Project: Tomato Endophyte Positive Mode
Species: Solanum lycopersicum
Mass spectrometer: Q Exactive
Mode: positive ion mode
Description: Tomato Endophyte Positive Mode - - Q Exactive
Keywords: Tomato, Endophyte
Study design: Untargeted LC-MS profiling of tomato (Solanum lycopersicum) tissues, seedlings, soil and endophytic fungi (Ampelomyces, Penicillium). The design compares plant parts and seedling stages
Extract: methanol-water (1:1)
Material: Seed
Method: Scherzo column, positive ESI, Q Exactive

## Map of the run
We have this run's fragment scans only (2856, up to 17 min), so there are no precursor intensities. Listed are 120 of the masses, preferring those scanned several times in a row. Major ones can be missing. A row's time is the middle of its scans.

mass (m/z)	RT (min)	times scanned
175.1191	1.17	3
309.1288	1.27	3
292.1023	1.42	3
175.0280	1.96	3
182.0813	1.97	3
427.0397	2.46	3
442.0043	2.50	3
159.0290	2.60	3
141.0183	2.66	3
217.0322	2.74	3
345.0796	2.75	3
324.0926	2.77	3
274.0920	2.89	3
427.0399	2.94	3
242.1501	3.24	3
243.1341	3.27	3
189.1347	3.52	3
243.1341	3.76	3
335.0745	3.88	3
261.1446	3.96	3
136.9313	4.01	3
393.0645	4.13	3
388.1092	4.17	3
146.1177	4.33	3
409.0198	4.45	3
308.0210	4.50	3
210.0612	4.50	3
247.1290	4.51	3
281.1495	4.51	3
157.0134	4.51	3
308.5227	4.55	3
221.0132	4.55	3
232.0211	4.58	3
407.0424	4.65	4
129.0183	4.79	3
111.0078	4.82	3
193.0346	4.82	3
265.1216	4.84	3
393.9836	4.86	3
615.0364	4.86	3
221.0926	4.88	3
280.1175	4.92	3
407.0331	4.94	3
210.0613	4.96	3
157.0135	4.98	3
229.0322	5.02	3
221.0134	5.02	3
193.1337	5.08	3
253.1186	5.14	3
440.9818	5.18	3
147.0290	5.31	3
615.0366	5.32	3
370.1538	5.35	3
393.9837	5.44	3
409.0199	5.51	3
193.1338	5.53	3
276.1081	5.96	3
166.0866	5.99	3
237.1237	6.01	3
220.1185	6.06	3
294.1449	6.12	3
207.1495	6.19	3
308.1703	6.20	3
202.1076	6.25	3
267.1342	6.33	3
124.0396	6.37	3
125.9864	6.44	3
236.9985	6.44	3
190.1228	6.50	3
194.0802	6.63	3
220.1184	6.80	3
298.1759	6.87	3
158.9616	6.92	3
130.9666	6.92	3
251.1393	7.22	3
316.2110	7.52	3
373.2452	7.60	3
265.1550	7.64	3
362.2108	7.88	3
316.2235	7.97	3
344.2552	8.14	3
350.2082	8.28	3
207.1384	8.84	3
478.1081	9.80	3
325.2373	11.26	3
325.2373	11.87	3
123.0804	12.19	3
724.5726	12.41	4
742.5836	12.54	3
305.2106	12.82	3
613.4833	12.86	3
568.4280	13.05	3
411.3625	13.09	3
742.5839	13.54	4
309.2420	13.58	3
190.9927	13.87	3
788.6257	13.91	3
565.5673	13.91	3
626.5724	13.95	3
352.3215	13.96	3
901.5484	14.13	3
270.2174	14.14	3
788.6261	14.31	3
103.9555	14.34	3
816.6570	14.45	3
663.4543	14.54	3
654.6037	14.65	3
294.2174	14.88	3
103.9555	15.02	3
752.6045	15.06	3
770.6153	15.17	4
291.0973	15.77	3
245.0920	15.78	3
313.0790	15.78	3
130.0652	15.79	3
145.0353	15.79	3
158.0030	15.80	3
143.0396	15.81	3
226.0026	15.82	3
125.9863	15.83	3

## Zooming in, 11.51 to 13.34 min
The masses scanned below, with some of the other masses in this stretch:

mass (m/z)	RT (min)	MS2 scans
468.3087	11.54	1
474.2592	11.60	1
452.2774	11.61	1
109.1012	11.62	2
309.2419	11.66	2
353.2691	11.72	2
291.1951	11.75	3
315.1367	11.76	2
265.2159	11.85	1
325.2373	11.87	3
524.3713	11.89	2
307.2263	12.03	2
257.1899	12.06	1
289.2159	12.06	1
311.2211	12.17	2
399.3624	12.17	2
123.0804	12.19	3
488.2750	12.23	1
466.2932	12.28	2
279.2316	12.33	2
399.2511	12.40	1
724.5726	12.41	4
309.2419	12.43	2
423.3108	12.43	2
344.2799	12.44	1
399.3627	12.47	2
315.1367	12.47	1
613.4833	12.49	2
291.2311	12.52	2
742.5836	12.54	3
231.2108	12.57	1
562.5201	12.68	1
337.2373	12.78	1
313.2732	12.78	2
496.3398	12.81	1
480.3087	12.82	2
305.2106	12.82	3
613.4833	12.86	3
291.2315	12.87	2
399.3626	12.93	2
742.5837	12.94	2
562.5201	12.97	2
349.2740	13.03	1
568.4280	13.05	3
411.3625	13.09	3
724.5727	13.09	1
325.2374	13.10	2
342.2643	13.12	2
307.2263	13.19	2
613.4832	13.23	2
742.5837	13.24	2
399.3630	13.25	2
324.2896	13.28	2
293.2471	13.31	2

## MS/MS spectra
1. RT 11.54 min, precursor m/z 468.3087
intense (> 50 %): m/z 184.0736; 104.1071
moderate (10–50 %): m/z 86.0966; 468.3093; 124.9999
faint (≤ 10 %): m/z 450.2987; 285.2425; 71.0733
LPC 14:0, C22H46NO7P, [M+H]+; lysophosphatidylcholine by its class-specific fragments.
Fragment ions: 468.3093 C22H47NO7P+ (precursor); 450.2987 C22H45NO6P+ (loss of H2O); 184.0736 C5H15NO4P+; 124.9999 C2H6O4P+; 104.1071 C5H14NO+; 86.0966 C5H12N+

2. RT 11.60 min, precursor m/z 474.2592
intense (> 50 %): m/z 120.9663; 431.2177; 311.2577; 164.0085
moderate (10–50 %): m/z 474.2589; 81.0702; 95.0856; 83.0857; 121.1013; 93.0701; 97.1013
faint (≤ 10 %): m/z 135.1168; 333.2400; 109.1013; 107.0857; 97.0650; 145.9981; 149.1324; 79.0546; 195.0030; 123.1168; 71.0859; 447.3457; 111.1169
Ion formula C21H42NNaO7P+; adduct and structure open. Class: Glycerophospholipids.
Fragment ions: 474.2589 C21H42NNaO7P+ (precursor); 431.2177 C19H37NaO7P+ (loss of C2H5N); 333.2400 C19H34NaO3+; 195.0030 C3H9NaO6P+; 164.0085 C2H8NNaO4P+; 149.1324 C11H17+; 145.9981 C2H6NNaO3P+; 135.1168 C10H15+; 123.1168 C9H15+; 121.1013 C9H13+; 109.1013 C8H13+; 107.0857 C8H11+; 97.1013 C7H13+; 97.0650 C6H9O+; 95.0856 C7H11+; 93.0701 C7H9+; 83.0857 C6H11+; 81.0702 C6H9+; 79.0546 C6H7+

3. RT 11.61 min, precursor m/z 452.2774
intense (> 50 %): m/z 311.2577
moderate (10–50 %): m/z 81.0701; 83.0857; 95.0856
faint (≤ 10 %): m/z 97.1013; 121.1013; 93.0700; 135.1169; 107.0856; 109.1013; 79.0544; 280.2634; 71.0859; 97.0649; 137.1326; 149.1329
Level 3: LPE 16:1 | C21H42NO7P | [M+H]+.
Fragment ions: 311.2577 C19H35O3+; 135.1169 C10H15+; 121.1013 C9H13+; 107.0856 C8H11+; 97.1013 C7H13+; 95.0856 C7H11+; 93.0700 C7H9+; 83.0857 C6H11+; 81.0701 C6H9+

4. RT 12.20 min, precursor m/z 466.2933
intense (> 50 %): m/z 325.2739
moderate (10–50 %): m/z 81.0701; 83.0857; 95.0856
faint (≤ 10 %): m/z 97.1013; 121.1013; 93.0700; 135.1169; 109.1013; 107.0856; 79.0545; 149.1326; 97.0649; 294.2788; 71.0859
[M+H]+ of LPE 17:1, C22H44NO7P (rule-based lipid annotation).
Fragment ions: 325.2739 C20H37O3+; 135.1169 C10H15+; 121.1013 C9H13+; 109.1013 C8H13+; 107.0856 C8H11+; 97.1013 C7H13+; 95.0856 C7H11+; 93.0700 C7H9+; 83.0857 C6H11+; 81.0701 C6H9+

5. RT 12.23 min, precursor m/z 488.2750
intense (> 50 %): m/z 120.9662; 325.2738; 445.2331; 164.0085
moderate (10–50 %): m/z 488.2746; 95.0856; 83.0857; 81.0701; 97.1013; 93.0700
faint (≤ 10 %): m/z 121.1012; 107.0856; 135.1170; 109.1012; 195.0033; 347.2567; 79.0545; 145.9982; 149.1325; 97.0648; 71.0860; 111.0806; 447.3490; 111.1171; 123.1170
Appears at about the same time as scan 4, and the two masses fit one molecule, C22H44NO7P, as [M+H]+ there and [M+Na]+ here. So this ion is probably C22H44NNaO7P+.
Fragment ions: 488.2746 C22H44NNaO7P+ (precursor); 445.2331 C20H39NaO7P+ (loss of C2H5N); 347.2567 C20H36NaO3+; 325.2738 C20H37O3+; 195.0033 C3H9NaO6P+; 164.0085 C2H8NNaO4P+; 149.1325 C11H17+; 145.9982 C2H6NNaO3P+; 135.1170 C10H15+; 121.1012 C9H13+; 109.1012 C8H13+; 107.0856 C8H11+; 97.1013 C7H13+; 95.0856 C7H11+; 93.0700 C7H9+; 83.0857 C6H11+; 81.0701 C6H9+; 79.0545 C6H7+

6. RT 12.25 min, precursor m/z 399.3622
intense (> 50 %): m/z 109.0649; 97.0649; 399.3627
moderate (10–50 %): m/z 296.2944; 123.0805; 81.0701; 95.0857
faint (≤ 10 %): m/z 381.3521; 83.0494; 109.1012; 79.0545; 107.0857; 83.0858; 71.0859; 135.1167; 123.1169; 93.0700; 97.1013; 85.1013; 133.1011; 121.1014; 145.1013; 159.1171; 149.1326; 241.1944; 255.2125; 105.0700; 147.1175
Tentatively campest-4-en-3-one, CC(C)C(C)CCC(C)C1CCC2C3CCC4=CC(=O)CCC4(C)C3CCC12C (C28H46O, [M+H]+). Class: Steroids and steroid derivatives.
Fragment ions: 399.3627 C28H47O+ (precursor); 381.3521 C28H45+ (loss of H2O); 135.1167 C10H15+; 123.1169 C9H15+; 123.0805 C8H11O+; 109.1012 C8H13+; 109.0649 C7H9O+; 107.0857 C8H11+; 97.1013 C7H13+; 97.0649 C6H9O+; 95.0857 C7H11+; 93.0700 C7H9+; 85.1013 C6H13+; 83.0858 C6H11+; 83.0494 C5H7O+; 81.0701 C6H9+; 79.0545 C6H7+; 71.0859 C5H11+
Structure candidates for C28H46O [M+H]+, most likely first: campest-4-en-3-one, CC(C)C(C)CCC(C)C1CCC2C3CCC4=CC(=O)CCC4(C)C3CCC12C (69%); CCC(C)CCCC(C)C1CCC2C3CCC4=CC(=O)CCC4(C)C3CCC12C (3%); none of these (28%)

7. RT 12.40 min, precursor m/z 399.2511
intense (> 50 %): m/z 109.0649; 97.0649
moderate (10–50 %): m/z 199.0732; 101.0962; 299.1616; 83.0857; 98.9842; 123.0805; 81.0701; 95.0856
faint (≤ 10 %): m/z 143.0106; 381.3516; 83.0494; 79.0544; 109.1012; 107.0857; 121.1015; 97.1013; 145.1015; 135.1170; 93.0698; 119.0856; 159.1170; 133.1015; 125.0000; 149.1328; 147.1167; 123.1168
Tentatively Tri(butoxyethyl)phosphate, CCCCOCCOP(=O)(OCCOCCCC)OCCOCCCC (C18H39O7P, [M+H]+). Class: Organic phosphoric acids and derivatives.
Fragment ions: 299.1616 C12H28O6P+; 199.0732 C6H16O5P+; 143.0106 C2H8O5P+; 123.0805 C8H11O+; 121.1015 C9H13+; 109.1012 C8H13+; 109.0649 C7H9O+; 107.0857 C8H11+; 101.0962 C6H13O+; 98.9842 H4O4P+; 97.0649 C6H9O+; 95.0856 C7H11+; 83.0857 C6H11+; 83.0494 C5H7O+; 81.0701 C6H9+; 79.0544 C6H7+
Structure candidates for C18H39O7P [M+H]+, most likely first: Tri(butoxyethyl)phosphate, CCCCOCCOP(=O)(OCCOCCCC)OCCOCCCC (59%); tris[2-(2-methylpropoxy)ethyl] phosphate, CC(C)COCCOP(=O)(OCCOCC(C)C)OCCOCC(C)C (5%); tris(6-hydroxyhexyl) phosphate, O=P(OCCCCCCO)(OCCCCCCO)OCCCCCCO (3%); tris(2-butan-2-yloxyethyl) phosphate, CCC(C)OCCOP(=O)(OCCOC(C)CC)OCCOC(C)CC (3%); none of these (30%)

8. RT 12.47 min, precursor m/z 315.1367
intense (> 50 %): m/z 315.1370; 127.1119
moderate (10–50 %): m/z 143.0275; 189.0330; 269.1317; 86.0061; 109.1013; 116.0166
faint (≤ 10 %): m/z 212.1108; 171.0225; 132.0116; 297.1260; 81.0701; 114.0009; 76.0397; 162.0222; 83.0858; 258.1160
Candidate ion formulas, none certain: C14H23N2O4S+, score 0.55. The first would be C14H22N2O4S as [M+H]+. Assuming C14H23N2O4S+: assigned ions: 297.1260 C14H21N2O3S+, 269.1317 C13H21N2O2S+, 212.1108 C11H18NOS+, 189.0330 C6H9N2O3S+, 143.0275 C5H7N2OS+, 132.0116 C4H6NO2S+, 127.1119 C8H15O+, 116.0166 C4H6NOS+, 109.1013 C8H13+, 86.0061 C3H4NS+, 81.0701 C6H9+. Precursor loses CH2O2 to 269.1317.

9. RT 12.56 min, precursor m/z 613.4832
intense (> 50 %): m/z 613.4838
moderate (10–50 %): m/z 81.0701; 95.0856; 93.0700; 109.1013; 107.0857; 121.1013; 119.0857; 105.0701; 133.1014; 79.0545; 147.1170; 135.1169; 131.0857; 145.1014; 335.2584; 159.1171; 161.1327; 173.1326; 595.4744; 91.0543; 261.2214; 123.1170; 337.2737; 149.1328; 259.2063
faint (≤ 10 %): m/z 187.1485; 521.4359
Likely formula C39H64O5 ([M+H]+, ion C39H65O5+). Class: Glycerolipids.
Fragment ions: 613.4838 C39H65O5+ (precursor); 595.4744 C39H63O4+ (loss of H2O); 521.4359 C36H57O2+ (loss of C3H8O3); 337.2737 C21H37O3+; 335.2584 C21H35O3+; 261.2214 C18H29O+; 259.2063 C18H27O+; 187.1485 C14H19+; 173.1326 C13H17+; 161.1327 C12H17+; 159.1171 C12H15+; 149.1328 C11H17+; 147.1170 C11H15+; 145.1014 C11H13+; 135.1169 C10H15+; 133.1014 C10H13+; 131.0857 C10H11+; 123.1170 C9H15+; 121.1013 C9H13+; 119.0857 C9H11+; 109.1013 C8H13+; 107.0857 C8H11+; 105.0701 C8H9+; 95.0856 C7H11+; 93.0700 C7H9+; 91.0543 C7H7+; 81.0701 C6H9+; 79.0545 C6H7+

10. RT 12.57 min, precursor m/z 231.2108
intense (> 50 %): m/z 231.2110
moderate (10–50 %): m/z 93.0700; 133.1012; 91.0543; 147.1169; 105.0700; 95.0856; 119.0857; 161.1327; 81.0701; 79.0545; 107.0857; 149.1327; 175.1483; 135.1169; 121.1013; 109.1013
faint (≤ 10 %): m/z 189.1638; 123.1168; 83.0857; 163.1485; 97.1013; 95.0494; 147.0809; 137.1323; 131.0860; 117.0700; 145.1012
Ion formula C17H27+; adduct and structure open.
Fragment ions: 231.2110 C17H27+ (precursor); 189.1638 C14H21+ (loss of C3H6); 175.1483 C13H19+ (loss of C4H8); 163.1485 C12H19+ (loss of C5H8); 161.1327 C12H17+ (loss of C5H10); 149.1327 C11H17+ (loss of C6H10); 147.1169 C11H15+ (loss of C6H12); 137.1323 C10H17+ (loss of C7H10); 135.1169 C10H15+ (loss of C7H12); 133.1012 C10H13+ (loss of C7H14); 123.1168 C9H15+; 121.1013 C9H13+; 119.0857 C9H11+; 109.1013 C8H13+; 107.0857 C8H11+; 105.0700 C8H9+; 97.1013 C7H13+; 95.0856 C7H11+; 93.0700 C7H9+; 91.0543 C7H7+; 83.0857 C6H11+; 81.0701 C6H9+; 79.0545 C6H7+

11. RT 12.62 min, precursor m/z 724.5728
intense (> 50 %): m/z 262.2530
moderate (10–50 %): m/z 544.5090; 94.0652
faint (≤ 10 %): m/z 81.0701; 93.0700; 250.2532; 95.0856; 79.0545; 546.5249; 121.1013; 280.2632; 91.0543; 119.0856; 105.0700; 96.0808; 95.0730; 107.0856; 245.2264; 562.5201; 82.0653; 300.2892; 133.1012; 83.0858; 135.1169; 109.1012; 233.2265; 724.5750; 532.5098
Likely the lipid HexCer 36:3;O2 (C42H77NO8, [M+H]+).
Fragment ions: 724.5750 C42H78NO8+ (precursor); 546.5249 C36H68NO2+; 544.5090 C36H66NO2+; 280.2632 C18H34NO+; 262.2530 C18H32N+; 250.2532 C17H32N+; 121.1013 C9H13+; 119.0856 C9H11+; 105.0700 C8H9+; 96.0808 C6H10N+; 95.0856 C7H11+; 94.0652 C6H8N+; 93.0700 C7H9+; 91.0543 C7H7+; 81.0701 C6H9+; 79.0545 C6H7+

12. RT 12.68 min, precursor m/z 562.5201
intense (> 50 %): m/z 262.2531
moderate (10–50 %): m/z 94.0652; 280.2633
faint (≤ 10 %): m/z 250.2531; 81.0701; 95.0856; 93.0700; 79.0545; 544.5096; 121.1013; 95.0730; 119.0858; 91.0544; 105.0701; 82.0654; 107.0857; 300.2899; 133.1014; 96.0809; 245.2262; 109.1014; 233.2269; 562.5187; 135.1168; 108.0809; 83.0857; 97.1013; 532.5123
Tentatively the lipid Cer 36:3;O2 (C36H67NO3, [M+H]+).
Fragment ions: 562.5187 C36H68NO3+ (precursor); 544.5096 C36H66NO2+ (loss of H2O); 300.2899 C18H38NO2+; 280.2633 C18H34NO+; 262.2531 C18H32N+; 250.2531 C17H32N+; 133.1014 C10H13+; 121.1013 C9H13+; 119.0858 C9H11+; 107.0857 C8H11+; 105.0701 C8H9+; 96.0809 C6H10N+; 95.0856 C7H11+; 94.0652 C6H8N+; 93.0700 C7H9+; 91.0544 C7H7+; 82.0654 C5H8N+; 81.0701 C6H9+; 79.0545 C6H7+

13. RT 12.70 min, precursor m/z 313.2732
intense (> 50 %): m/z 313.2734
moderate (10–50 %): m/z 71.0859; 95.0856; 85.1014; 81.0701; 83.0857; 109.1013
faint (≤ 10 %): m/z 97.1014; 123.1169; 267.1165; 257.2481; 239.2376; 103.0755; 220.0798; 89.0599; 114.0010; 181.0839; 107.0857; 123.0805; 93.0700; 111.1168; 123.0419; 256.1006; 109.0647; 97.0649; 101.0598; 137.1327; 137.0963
Ion formula C19H37O3+; adduct and structure open. Class: Glycerolipids.
Fragment ions: 313.2734 C19H37O3+ (precursor); 257.2481 C16H33O2+ (loss of C3H4O); 239.2376 C16H31O+ (loss of C3H6O2); 123.1169 C9H15+; 123.0805 C8H11O+; 111.1168 C8H15+; 109.1013 C8H13+; 109.0647 C7H9O+; 107.0857 C8H11+; 103.0755 C5H11O2+; 97.1014 C7H13+; 97.0649 C6H9O+; 95.0856 C7H11+; 93.0700 C7H9+; 85.1014 C6H13+; 83.0857 C6H11+; 81.0701 C6H9+; 71.0859 C5H11+

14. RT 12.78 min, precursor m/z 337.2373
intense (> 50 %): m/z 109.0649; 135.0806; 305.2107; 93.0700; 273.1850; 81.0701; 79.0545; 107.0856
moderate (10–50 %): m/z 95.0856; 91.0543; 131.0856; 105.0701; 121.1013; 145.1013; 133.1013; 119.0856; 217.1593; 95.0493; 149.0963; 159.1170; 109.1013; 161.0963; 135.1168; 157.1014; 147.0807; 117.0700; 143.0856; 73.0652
Likely formula C20H32O4 ([M+H]+, ion C20H33O4+).
Fragment ions: 305.2107 C19H29O3+ (loss of CH4O); 273.1850 C18H25O2+; 217.1593 C15H21O+; 161.0963 C11H13O+; 159.1170 C12H15+; 157.1014 C12H13+; 149.0963 C10H13O+; 147.0807 C10H11O+; 145.1013 C11H13+; 143.0856 C11H11+; 135.1168 C10H15+; 135.0806 C9H11O+; 133.1013 C10H13+; 131.0856 C10H11+; 121.1013 C9H13+; 119.0856 C9H11+; 117.0700 C9H9+; 109.1013 C8H13+; 109.0649 C7H9O+; 107.0856 C8H11+; 105.0701 C8H9+; 95.0856 C7H11+; 95.0493 C6H7O+; 93.0700 C7H9+; 91.0543 C7H7+; 81.0701 C6H9+; 79.0545 C6H7+; 73.0652 C4H9O+

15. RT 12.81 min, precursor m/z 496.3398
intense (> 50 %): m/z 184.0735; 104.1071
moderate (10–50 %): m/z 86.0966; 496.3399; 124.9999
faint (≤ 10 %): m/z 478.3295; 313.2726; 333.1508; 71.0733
Fragments are those of a lysophosphatidylcholine. Mass fits LPC 16:0, C24H50NO7P, as [M+H]+.
Fragment ions: 496.3399 C24H51NO7P+ (precursor); 478.3295 C24H49NO6P+ (loss of H2O); 184.0735 C5H15NO4P+; 124.9999 C2H6O4P+; 104.1071 C5H14NO+; 86.0966 C5H12N+

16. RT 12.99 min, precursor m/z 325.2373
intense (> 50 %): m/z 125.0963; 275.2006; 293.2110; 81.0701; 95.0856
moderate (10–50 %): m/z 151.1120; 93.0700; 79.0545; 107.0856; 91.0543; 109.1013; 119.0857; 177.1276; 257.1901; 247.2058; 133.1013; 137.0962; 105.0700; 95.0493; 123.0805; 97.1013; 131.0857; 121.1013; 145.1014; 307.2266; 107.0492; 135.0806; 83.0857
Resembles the [M+H-H2O]+ spectrum of FA 18:2;O3 (m/z 311.2217); the precursor differs by +CH2. That gives C19H33O4+. The scaffold is a hypothesis.
Fragment ions: 307.2266 C19H31O3+ (loss of H2O); 293.2110 C18H29O3+ (loss of CH4O); 275.2006 C18H27O2+; 257.1901 C18H25O+; 177.1276 C12H17O+; 151.1120 C10H15O+; 145.1014 C11H13+; 137.0962 C9H13O+; 135.0806 C9H11O+; 133.1013 C10H13+; 131.0857 C10H11+; 125.0963 C8H13O+; 123.0805 C8H11O+; 121.1013 C9H13+; 119.0857 C9H11+; 109.1013 C8H13+; 107.0856 C8H11+; 105.0700 C8H9+; 97.1013 C7H13+; 95.0856 C7H11+; 95.0493 C6H7O+; 93.0700 C7H9+; 91.0543 C7H7+; 83.0857 C6H11+; 81.0701 C6H9+; 79.0545 C6H7+

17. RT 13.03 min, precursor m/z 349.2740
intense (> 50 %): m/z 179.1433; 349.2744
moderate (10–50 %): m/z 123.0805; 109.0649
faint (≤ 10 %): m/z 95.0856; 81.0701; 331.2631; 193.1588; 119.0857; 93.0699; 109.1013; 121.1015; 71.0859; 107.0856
Ion formula C22H37O3+; adduct and structure open. Class: Fatty Acyls.
Fragment ions: 349.2744 C22H37O3+ (precursor); 179.1433 C12H19O+; 123.0805 C8H11O+; 109.0649 C7H9O+; 95.0856 C7H11+; 81.0701 C6H9+

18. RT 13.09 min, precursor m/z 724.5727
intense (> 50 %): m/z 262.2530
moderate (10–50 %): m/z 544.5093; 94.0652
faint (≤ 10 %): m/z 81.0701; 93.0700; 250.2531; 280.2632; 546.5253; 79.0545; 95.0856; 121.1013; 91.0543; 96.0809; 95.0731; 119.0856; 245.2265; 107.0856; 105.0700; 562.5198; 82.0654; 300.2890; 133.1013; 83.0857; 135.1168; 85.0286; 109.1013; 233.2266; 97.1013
Likely the lipid HexCer 36:3;O2 (C42H77NO8, [M+H]+).
Fragment ions: 546.5253 C36H68NO2+; 544.5093 C36H66NO2+; 280.2632 C18H34NO+; 262.2530 C18H32N+; 250.2531 C17H32N+; 245.2265 C18H29+; 121.1013 C9H13+; 119.0856 C9H11+; 96.0809 C6H10N+; 95.0856 C7H11+; 94.0652 C6H8N+; 93.0700 C7H9+; 91.0543 C7H7+; 81.0701 C6H9+; 79.0545 C6H7+

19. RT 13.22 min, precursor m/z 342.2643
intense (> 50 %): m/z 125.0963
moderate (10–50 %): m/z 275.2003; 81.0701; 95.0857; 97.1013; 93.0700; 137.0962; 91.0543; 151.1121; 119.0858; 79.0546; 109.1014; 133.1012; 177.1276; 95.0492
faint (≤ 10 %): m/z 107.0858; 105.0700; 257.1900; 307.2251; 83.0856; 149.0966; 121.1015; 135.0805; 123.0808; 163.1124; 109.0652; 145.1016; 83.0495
Likely formula C19H32O4 ([M+NH4]+, ion C19H36NO4+). Class: Fatty Acyls.
Fragment ions: 275.2003 C18H27O2+; 257.1900 C18H25O+; 177.1276 C12H17O+; 163.1124 C11H15O+; 151.1121 C10H15O+; 149.0966 C10H13O+; 145.1016 C11H13+; 137.0962 C9H13O+; 135.0805 C9H11O+; 133.1012 C10H13+; 125.0963 C8H13O+; 123.0808 C8H11O+; 121.1015 C9H13+; 119.0858 C9H11+; 109.1014 C8H13+; 109.0652 C7H9O+; 107.0858 C8H11+; 105.0700 C8H9+; 97.1013 C7H13+; 95.0857 C7H11+; 95.0492 C6H7O+; 93.0700 C7H9+; 91.0543 C7H7+; 83.0856 C6H11+; 83.0495 C5H7O+; 81.0701 C6H9+; 79.0546 C6H7+

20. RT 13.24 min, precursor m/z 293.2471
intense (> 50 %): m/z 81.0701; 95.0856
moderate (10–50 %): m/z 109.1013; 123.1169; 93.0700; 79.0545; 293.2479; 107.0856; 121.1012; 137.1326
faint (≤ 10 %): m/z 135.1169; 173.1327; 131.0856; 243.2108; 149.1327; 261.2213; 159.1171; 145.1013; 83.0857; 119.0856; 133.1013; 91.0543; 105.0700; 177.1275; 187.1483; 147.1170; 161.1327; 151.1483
Likely formula C19H32O2 ([M+H]+, ion C19H33O2+). Class: Fatty Acyls.
Fragment ions: 293.2479 C19H33O2+ (precursor); 261.2213 C18H29O+ (loss of CH4O); 243.2108 C18H27+; 177.1275 C12H17O+; 161.1327 C12H17+; 159.1171 C12H15+; 151.1483 C11H19+; 149.1327 C11H17+; 147.1170 C11H15+; 145.1013 C11H13+; 137.1326 C10H17+; 135.1169 C10H15+; 133.1013 C10H13+; 131.0856 C10H11+; 123.1169 C9H15+; 121.1012 C9H13+; 119.0856 C9H11+; 109.1013 C8H13+; 107.0856 C8H11+; 105.0700 C8H9+; 95.0856 C7H11+; 93.0700 C7H9+; 91.0543 C7H7+; 83.0857 C6H11+; 81.0701 C6H9+; 79.0545 C6H7+

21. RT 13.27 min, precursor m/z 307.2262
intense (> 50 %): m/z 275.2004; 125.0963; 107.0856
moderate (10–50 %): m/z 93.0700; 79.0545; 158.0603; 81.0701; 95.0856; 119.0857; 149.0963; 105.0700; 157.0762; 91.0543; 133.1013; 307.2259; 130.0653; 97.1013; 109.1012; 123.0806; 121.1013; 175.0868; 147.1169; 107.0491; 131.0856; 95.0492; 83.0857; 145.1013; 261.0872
Appears at about the same time as scan 19, and together they fit one molecule, C19H32O4, as [M+NH4]+ there and [M+H-H2O]+ here. The ion is then C19H31O3+.
Fragment ions: 307.2259 C19H31O3+ (precursor); 275.2004 C18H27O2+ (loss of CH4O); 149.0963 C10H13O+; 147.1169 C11H15+; 145.1013 C11H13+; 133.1013 C10H13+; 131.0856 C10H11+; 125.0963 C8H13O+; 123.0806 C8H11O+; 121.1013 C9H13+; 119.0857 C9H11+; 109.1012 C8H13+; 107.0856 C8H11+; 107.0491 C7H7O+; 105.0700 C8H9+; 97.1013 C7H13+; 95.0856 C7H11+; 95.0492 C6H7O+; 93.0700 C7H9+; 91.0543 C7H7+; 83.0857 C6H11+; 81.0701 C6H9+; 79.0545 C6H7+

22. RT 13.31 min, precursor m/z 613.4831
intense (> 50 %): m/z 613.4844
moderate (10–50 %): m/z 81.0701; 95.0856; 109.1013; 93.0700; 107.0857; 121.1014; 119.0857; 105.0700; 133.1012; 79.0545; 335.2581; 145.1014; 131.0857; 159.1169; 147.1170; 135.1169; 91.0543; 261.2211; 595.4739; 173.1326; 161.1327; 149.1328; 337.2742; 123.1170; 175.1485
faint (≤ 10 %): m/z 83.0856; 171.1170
Likely formula C39H64O5 ([M+H]+, ion C39H65O5+). Class: Glycerolipids.
Fragment ions: 613.4844 C39H65O5+ (precursor); 595.4739 C39H63O4+ (loss of H2O); 337.2742 C21H37O3+; 335.2581 C21H35O3+; 261.2211 C18H29O+; 175.1485 C13H19+; 173.1326 C13H17+; 171.1170 C13H15+; 161.1327 C12H17+; 159.1169 C12H15+; 149.1328 C11H17+; 147.1170 C11H15+; 145.1014 C11H13+; 135.1169 C10H15+; 133.1012 C10H13+; 131.0857 C10H11+; 123.1170 C9H15+; 121.1014 C9H13+; 119.0857 C9H11+; 109.1013 C8H13+; 107.0857 C8H11+; 105.0700 C8H9+; 95.0856 C7H11+; 93.0700 C7H9+; 91.0543 C7H7+; 83.0856 C6H11+; 81.0701 C6H9+; 79.0545 C6H7+

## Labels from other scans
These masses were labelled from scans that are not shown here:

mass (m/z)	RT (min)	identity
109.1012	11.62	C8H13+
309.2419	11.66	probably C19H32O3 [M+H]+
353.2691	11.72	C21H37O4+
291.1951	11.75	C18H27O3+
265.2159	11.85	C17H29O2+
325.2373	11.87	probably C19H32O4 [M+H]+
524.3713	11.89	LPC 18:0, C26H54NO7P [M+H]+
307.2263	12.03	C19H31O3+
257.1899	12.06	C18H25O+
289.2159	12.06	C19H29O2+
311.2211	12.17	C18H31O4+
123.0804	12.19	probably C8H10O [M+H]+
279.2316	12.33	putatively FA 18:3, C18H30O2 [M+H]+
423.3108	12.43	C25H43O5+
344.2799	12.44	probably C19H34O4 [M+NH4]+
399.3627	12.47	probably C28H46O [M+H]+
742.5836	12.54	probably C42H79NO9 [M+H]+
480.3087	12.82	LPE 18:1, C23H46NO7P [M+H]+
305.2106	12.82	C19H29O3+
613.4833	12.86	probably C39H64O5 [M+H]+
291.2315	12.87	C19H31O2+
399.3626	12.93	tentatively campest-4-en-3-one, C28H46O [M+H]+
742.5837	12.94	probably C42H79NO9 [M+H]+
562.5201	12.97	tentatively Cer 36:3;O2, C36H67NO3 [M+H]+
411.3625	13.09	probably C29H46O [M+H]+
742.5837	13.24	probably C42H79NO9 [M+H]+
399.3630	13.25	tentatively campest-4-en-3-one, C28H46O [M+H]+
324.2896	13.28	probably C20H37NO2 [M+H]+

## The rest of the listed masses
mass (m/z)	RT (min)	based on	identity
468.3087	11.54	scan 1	LPC 14:0, C22H46NO7P [M+H]+
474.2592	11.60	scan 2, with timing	probably [M+Na]+ of the molecule that gives 452.2774 (LPE 16:1)
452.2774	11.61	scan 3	LPE 16:1, C21H42NO7P [M+H]+
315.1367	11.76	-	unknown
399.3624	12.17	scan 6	tentatively campest-4-en-3-one, C28H46O [M+H]+
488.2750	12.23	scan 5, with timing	probably [M+Na]+ of the molecule that gives 466.2932 (LPE 17:1)
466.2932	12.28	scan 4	LPE 17:1, C22H44NO7P [M+H]+
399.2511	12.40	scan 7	tentatively Tri(butoxyethyl)phosphate, C18H39O7P [M+H]+, usually a lab contaminant
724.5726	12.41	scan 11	likely HexCer 36:3;O2, C42H77NO8 [M+H]+
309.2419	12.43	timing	probably [M+H-H2O]+ of the molecule that gives 344.2799 (C19H34O4)
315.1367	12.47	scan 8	unknown
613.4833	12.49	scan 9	probably C39H64O5 [M+H]+
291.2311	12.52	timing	probably [M+H-2H2O]+ of the molecule that gives 344.2799 (C19H34O4)
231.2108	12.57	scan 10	C17H27+
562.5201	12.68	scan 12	tentatively Cer 36:3;O2, C36H67NO3 [M+H]+
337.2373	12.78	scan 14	probably C20H32O4 [M+H]+
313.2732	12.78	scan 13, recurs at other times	C19H37O3+ (perhaps background, or a peak's tail)
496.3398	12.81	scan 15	LPC 16:0, C24H50NO7P [M+H]+
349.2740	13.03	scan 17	C22H37O3+
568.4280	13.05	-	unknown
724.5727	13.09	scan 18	likely HexCer 36:3;O2, C42H77NO8 [M+H]+
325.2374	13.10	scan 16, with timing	probably [M+H]+ of the molecule that gives 342.2643 (C19H32O4)
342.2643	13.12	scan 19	probably C19H32O4 [M+NH4]+
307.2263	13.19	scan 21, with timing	probably [M+H-H2O]+ of the molecule that gives 342.2643 (C19H32O4)
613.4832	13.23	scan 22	probably C39H64O5 [M+H]+
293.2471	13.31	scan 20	probably C19H32O2 [M+H]+

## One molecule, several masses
- At 11.61 min, 2 masses probably come from one molecule, LPE 16:1 (C21H42NO7P): 452.2774 [M+H]+ and 474.2592 [M+Na]+.
- At 12.28 min, 2 masses probably come from one molecule, LPE 17:1 (C22H44NO7P): 466.2932 [M+H]+ and 488.2750 [M+Na]+.
- At 12.44 min, 3 masses probably come from one molecule, C19H34O4: 344.2799 [M+NH4]+, 309.2419 [M+H-H2O]+ and 291.2311 [M+H-2H2O]+.
- At 13.12 min, 3 masses probably come from one molecule, C19H32O4: 342.2643 [M+NH4]+, 325.2374 [M+H]+ and 307.2263 [M+H-H2O]+.